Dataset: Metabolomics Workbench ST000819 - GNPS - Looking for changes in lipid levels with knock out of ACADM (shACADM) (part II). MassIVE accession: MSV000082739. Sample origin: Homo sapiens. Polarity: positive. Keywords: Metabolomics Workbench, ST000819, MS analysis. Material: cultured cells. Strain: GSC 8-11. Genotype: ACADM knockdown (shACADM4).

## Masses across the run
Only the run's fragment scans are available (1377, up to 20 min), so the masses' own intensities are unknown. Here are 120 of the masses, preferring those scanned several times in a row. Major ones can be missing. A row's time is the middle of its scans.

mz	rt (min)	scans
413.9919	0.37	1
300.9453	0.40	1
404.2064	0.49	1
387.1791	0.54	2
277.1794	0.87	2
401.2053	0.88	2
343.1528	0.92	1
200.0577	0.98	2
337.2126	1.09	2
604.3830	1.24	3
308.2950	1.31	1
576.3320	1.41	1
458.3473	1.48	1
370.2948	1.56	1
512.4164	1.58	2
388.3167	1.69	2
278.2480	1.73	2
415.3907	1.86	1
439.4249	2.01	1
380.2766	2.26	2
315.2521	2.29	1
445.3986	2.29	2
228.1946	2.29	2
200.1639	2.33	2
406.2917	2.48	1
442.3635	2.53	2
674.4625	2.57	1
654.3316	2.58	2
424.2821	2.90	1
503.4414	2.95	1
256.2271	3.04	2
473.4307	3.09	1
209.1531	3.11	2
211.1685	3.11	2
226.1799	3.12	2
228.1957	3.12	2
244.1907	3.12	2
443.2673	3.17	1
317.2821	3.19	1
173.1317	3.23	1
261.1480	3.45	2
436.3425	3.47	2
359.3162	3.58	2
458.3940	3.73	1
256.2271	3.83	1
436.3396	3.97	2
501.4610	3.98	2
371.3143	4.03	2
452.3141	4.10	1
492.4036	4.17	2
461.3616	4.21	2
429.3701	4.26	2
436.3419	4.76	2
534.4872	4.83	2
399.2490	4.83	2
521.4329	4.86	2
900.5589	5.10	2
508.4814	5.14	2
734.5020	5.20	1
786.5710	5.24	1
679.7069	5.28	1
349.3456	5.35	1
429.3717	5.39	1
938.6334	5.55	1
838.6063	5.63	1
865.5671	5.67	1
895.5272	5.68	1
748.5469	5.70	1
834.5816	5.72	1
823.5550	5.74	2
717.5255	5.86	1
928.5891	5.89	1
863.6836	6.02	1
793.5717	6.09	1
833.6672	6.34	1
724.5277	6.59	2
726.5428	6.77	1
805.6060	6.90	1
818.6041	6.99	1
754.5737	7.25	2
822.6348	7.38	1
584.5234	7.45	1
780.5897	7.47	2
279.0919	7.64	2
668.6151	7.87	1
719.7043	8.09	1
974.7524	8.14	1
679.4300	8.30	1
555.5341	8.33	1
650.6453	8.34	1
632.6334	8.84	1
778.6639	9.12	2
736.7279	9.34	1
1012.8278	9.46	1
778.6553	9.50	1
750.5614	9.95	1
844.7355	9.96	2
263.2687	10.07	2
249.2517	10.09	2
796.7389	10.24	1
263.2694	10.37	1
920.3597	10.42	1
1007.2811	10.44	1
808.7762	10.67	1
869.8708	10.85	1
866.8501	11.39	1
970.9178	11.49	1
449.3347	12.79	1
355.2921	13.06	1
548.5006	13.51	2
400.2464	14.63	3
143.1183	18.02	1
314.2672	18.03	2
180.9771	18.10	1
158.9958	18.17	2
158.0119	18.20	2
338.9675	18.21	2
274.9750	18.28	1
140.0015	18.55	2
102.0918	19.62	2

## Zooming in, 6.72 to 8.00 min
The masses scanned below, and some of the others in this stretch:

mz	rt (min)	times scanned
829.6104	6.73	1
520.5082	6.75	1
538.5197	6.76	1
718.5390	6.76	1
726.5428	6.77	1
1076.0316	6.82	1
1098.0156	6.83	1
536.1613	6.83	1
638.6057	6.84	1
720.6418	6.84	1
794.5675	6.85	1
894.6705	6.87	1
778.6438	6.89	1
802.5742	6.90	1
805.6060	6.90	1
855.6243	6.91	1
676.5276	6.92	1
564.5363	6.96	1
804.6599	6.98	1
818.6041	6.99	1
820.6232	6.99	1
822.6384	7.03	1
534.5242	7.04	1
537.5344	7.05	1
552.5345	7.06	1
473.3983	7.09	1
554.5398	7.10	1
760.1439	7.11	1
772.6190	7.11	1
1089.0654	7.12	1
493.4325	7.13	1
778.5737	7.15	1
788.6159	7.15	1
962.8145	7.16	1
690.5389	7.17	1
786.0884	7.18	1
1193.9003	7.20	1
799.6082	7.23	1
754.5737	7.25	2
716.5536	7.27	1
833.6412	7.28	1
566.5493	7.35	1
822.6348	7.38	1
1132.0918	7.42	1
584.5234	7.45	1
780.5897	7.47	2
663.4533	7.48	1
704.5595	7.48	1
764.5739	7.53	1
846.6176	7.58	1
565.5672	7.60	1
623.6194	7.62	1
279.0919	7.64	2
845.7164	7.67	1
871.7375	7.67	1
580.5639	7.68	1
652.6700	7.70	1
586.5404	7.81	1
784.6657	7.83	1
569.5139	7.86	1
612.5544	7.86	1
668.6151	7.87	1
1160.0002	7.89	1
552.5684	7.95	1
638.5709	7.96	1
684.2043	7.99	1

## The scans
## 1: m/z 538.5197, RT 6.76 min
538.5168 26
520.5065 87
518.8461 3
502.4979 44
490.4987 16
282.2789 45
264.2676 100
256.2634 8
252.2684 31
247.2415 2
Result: Cer 18:1;O2/16:0, C34H67NO3, [M+H]+; ceramide by its class-specific fragments.

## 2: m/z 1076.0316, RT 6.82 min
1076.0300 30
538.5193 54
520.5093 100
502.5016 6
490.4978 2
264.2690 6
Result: Appears at about the same time as scan 1, and the two masses fit one molecule, C34H67NO3, as [M+H]+ there and [2M+H]+ here. That would make the ion C68H135N2O6+.

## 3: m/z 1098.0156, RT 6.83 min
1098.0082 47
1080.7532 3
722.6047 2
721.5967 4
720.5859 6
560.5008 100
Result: Comes out with scan 1, and the two masses fit one molecule, C34H67NO3, as [M+H]+ there and [2M+Na]+ here. So this ion is probably C68H134N2NaO6+.

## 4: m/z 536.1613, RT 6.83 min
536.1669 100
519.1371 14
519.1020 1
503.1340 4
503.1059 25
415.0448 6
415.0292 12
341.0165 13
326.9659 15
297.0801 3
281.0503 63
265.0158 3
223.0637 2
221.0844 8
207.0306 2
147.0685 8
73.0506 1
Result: Likely siloxane background ion. (p = 0.95)

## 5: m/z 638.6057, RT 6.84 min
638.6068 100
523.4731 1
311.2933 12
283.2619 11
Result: Best ion formula, uncertain: C40H80NO4+. (p = 0.82) Likely class: Fatty Acyls.

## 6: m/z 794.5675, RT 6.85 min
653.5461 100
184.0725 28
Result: Ion formula C45H81NO8P+; adduct and structure open.

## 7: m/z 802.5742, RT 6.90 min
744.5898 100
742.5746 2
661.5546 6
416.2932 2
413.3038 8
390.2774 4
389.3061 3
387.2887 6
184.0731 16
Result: Ion formula C47H81NO7P+; adduct and structure open. A better scan would help confirm this.

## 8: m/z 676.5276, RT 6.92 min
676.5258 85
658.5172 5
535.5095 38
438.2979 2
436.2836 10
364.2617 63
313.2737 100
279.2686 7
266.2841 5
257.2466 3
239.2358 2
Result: A weak lead: PE O-32:1, C37H74NO7P, [M+H]+. (p = 0.62)

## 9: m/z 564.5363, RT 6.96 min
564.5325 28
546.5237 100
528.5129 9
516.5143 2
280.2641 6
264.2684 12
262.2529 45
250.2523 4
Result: A weak lead: Cer 36:2;O2, C36H69NO3, [M+H]+. (p = 0.58)

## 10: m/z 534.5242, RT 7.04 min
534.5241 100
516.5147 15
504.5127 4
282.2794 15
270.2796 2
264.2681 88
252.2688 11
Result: Ion formula C35H68NO2+; adduct and structure open. (p = 1.00)

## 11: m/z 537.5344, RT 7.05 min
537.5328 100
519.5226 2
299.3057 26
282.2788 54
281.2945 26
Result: [M+H]+ of C34H68N2O2; probably N-[2-(hexadecanoylamino)ethyl]hexadecanamide, CCCCCCCCCCCCCCCC(=O)NCCNC(=O)CCCCCCCCCCCCCCC or a near isomer. (p = 0.73)

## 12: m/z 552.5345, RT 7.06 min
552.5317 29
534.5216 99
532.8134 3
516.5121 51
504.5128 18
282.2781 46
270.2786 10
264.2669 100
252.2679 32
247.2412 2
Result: ceramide; Cer 18:1;O2/17:0; C35H69NO3; [M+H]+.

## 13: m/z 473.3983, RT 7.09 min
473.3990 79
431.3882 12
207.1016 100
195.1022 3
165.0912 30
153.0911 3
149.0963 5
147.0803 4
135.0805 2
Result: alpha-TOCHOPHERYL ACETATE, C31H52O3, [M+H]+, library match (level 2). SMILES CC(=O)Oc1c(C)c(C)c2c(c1C)CCC(C)(CCCC(C)CCCC(C)CCCC(C)C)O2 Chain isomers are possible.

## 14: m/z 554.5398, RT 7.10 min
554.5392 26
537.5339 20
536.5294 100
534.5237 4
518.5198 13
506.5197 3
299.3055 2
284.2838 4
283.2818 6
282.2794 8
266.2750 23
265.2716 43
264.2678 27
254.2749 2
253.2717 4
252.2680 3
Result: Best ion formula, uncertain: C35H70NO3+. The selected precursor is its M+2 isotope peak.

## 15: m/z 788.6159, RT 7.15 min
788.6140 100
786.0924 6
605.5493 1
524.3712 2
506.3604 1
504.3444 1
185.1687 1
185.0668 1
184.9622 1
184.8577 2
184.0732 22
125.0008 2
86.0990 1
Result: Lipid: PC 36:1 (C44H86NO8P, [M+H]+). Only the total of carbons and double bonds is known.

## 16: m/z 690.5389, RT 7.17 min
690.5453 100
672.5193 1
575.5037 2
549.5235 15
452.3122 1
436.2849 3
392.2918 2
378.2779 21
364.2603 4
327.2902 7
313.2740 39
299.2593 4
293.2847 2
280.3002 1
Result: Likely formula C38H76NO7P ([M+H]+, ion C38H77NO7P+). (p = 0.92) Likely class: Glycerophospholipids.

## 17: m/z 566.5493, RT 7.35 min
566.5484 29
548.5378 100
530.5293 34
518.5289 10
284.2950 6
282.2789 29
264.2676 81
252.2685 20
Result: Cer 18:1;O2/18:0, C36H71NO3, [M+H]+; ceramide by its class-specific fragments.

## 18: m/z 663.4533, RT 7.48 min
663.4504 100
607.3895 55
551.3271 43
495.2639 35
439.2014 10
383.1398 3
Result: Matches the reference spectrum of Tris(2,4-di-tert-butylphenyl)phosphate. Formula C42H63O4P, ion [M+H]+, structure C(C)(C)(C)c1cc(C(C)(C)C)ccc1OP(=O)(Oc1ccc(C(C)(C)C)cc1C(C)(C)C)Oc1ccc(C(C)(C)C)cc1C(C)(C)C.

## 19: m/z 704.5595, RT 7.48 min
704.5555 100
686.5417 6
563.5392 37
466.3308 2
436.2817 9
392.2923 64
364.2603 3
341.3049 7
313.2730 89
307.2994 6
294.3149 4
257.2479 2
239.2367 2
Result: Likely formula C39H78NO7P ([M+H]+, ion C39H79NO7P+). (p = 1.00)

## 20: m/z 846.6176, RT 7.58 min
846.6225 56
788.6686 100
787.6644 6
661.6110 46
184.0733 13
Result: Fragments are those of a phosphatidylserine. Mass fits PS 40:1, C46H88NO10P, as [M+H]+.

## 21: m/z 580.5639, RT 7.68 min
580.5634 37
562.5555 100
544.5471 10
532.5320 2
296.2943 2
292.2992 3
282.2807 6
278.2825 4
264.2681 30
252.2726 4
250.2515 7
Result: A weak lead: Cer 37:1;O2, C37H73NO3, [M+H]+. (p = 0.70)

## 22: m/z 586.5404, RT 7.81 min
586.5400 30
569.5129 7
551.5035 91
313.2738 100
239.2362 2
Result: DG 16:0_16:0, C35H68O5, [M+NH4]+; diacylglycerol by its class-specific fragments.

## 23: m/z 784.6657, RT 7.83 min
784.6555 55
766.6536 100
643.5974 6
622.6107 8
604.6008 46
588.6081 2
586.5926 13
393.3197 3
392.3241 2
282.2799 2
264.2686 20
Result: Likely formula C46H89NO8 ([M+H]+, ion C46H90NO8+). (p = 1.00)

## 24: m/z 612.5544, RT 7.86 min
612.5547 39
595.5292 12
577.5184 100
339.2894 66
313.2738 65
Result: [M+NH4]+ of DG 16:0_18:1, C37H70O5 (rule-based lipid annotation).

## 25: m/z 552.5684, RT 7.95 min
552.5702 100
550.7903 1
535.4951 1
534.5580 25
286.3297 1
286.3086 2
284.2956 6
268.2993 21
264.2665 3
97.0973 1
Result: Likely formula C36H73NO2 ([M+H]+, ion C36H74NO2+). (p = 0.98)

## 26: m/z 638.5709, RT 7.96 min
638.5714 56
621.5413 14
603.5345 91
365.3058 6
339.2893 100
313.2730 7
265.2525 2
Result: DG 18:1_18:1, C39H72O5, [M+NH4]+; diacylglycerol by its class-specific fragments.

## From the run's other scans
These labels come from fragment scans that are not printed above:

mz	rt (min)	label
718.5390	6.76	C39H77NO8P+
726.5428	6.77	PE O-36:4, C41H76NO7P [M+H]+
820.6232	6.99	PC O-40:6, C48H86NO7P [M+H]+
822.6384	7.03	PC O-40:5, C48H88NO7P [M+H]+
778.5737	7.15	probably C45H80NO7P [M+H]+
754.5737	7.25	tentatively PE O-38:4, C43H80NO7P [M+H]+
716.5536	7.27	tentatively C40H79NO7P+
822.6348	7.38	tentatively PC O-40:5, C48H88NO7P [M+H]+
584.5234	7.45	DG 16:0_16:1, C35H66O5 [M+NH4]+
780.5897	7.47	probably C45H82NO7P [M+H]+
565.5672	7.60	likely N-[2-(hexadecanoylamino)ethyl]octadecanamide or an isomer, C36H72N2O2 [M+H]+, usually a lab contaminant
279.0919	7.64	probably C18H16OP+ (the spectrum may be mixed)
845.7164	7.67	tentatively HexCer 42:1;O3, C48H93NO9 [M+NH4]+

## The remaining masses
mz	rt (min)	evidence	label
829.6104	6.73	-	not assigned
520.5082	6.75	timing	probably [M+H-H2O]+ of the molecule that gives 538.5197 (Cer 18:1;O2/16:0)
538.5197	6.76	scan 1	Cer 18:1;O2/16:0, C34H67NO3 [M+H]+
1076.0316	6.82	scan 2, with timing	probably [2M+H]+ of the molecule that gives 538.5197 (Cer 18:1;O2/16:0)
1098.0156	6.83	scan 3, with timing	probably [2M+Na]+ of the molecule that gives 538.5197 (Cer 18:1;O2/16:0)
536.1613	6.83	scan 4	probably a siloxane background ion
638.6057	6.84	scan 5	tentatively C40H80NO4+
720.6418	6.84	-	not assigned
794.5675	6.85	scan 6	probably C45H81NO8P+
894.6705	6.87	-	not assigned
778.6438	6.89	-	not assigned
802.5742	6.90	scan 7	probably C47H81NO7P+
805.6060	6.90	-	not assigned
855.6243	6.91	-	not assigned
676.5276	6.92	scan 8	tentatively PE O-32:1, C37H74NO7P [M+H]+
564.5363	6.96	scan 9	tentatively Cer 36:2;O2, C36H69NO3 [M+H]+
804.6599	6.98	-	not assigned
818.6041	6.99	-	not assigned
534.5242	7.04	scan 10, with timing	probably [M+H-H2O]+ of the molecule that gives 552.5345 (Cer 18:1;O2/17:0)
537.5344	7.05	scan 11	likely N-[2-(hexadecanoylamino)ethyl]hexadecanamide or an isomer, C34H68N2O2 [M+H]+, usually a lab contaminant
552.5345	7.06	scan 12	Cer 18:1;O2/17:0, C35H69NO3 [M+H]+
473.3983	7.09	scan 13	putatively alpha-TOCHOPHERYL ACETATE or an isomer, C31H52O3 [M+H]+
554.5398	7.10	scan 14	perhaps an isotope peak of C35H70NO3+
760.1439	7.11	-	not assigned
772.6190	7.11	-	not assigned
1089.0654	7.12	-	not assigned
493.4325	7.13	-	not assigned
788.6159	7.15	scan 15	PC 36:1, C44H86NO8P [M+H]+
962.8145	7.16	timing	probably [2M+NH4]+ of the molecule that gives 473.3983 (putatively alpha-TOCHOPHERYL ACETATE or an isomer)
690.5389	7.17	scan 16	probably C38H76NO7P [M+H]+
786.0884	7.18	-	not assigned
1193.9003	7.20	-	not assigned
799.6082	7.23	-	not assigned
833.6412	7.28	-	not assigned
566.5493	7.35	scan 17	Cer 18:1;O2/18:0, C36H71NO3 [M+H]+
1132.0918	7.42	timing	probably [2M+H]+ of the molecule that gives 566.5493 (Cer 18:1;O2/18:0)
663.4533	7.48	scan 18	putatively Tris(2,4-di-tert-butylphenyl)phosphate, C42H63O4P [M+H]+, usually a lab contaminant
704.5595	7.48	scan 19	probably C39H78NO7P [M+H]+
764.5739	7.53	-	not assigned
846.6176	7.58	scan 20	PS 40:1, C46H88NO10P [M+H]+
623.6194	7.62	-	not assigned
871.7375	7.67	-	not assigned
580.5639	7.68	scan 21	tentatively Cer 37:1;O2, C37H73NO3 [M+H]+
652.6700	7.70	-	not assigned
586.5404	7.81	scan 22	DG 16:0_16:0, C35H68O5 [M+NH4]+
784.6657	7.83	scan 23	probably C46H89NO8 [M+H]+
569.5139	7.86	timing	probably [M+H]+ of the molecule that gives 586.5404 (DG 16:0_16:0)
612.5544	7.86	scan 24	DG 16:0_18:1, C37H70O5 [M+NH4]+
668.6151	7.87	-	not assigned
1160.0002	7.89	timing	probably [2M+Na]+ of the molecule that gives 586.5404 (DG 16:0_16:0)
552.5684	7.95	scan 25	probably C36H73NO2 [M+H]+
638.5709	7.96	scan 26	DG 18:1_18:1, C39H72O5 [M+NH4]+
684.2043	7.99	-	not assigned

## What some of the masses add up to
- At 6.76 min, 4 masses probably come from one molecule, Cer 18:1;O2/16:0 (C34H67NO3): 538.5197 [M+H]+, 520.5082 [M+H-H2O]+, 1076.0316 [2M+H]+ and 1098.0156 [2M+Na]+.
- At 7.06 min, 2 masses probably come from one molecule, Cer 18:1;O2/17:0 (C35H69NO3): 552.5345 [M+H]+ and 534.5242 [M+H-H2O]+.
- At 7.09 min, 2 masses probably come from one molecule, putatively alpha-TOCHOPHERYL ACETATE or an isomer (C31H52O3): 473.3983 [M+H]+ and 962.8145 [2M+NH4]+.
- At 7.35 min, 2 masses probably come from one molecule, Cer 18:1;O2/18:0 (C36H71NO3): 566.5493 [M+H]+ and 1132.0918 [2M+H]+.
- At 7.81 min, 3 masses probably come from one molecule, DG 16:0_16:0 (C35H68O5): 586.5404 [M+NH4]+, 569.5139 [M+H]+ and 1160.0002 [2M+Na]+.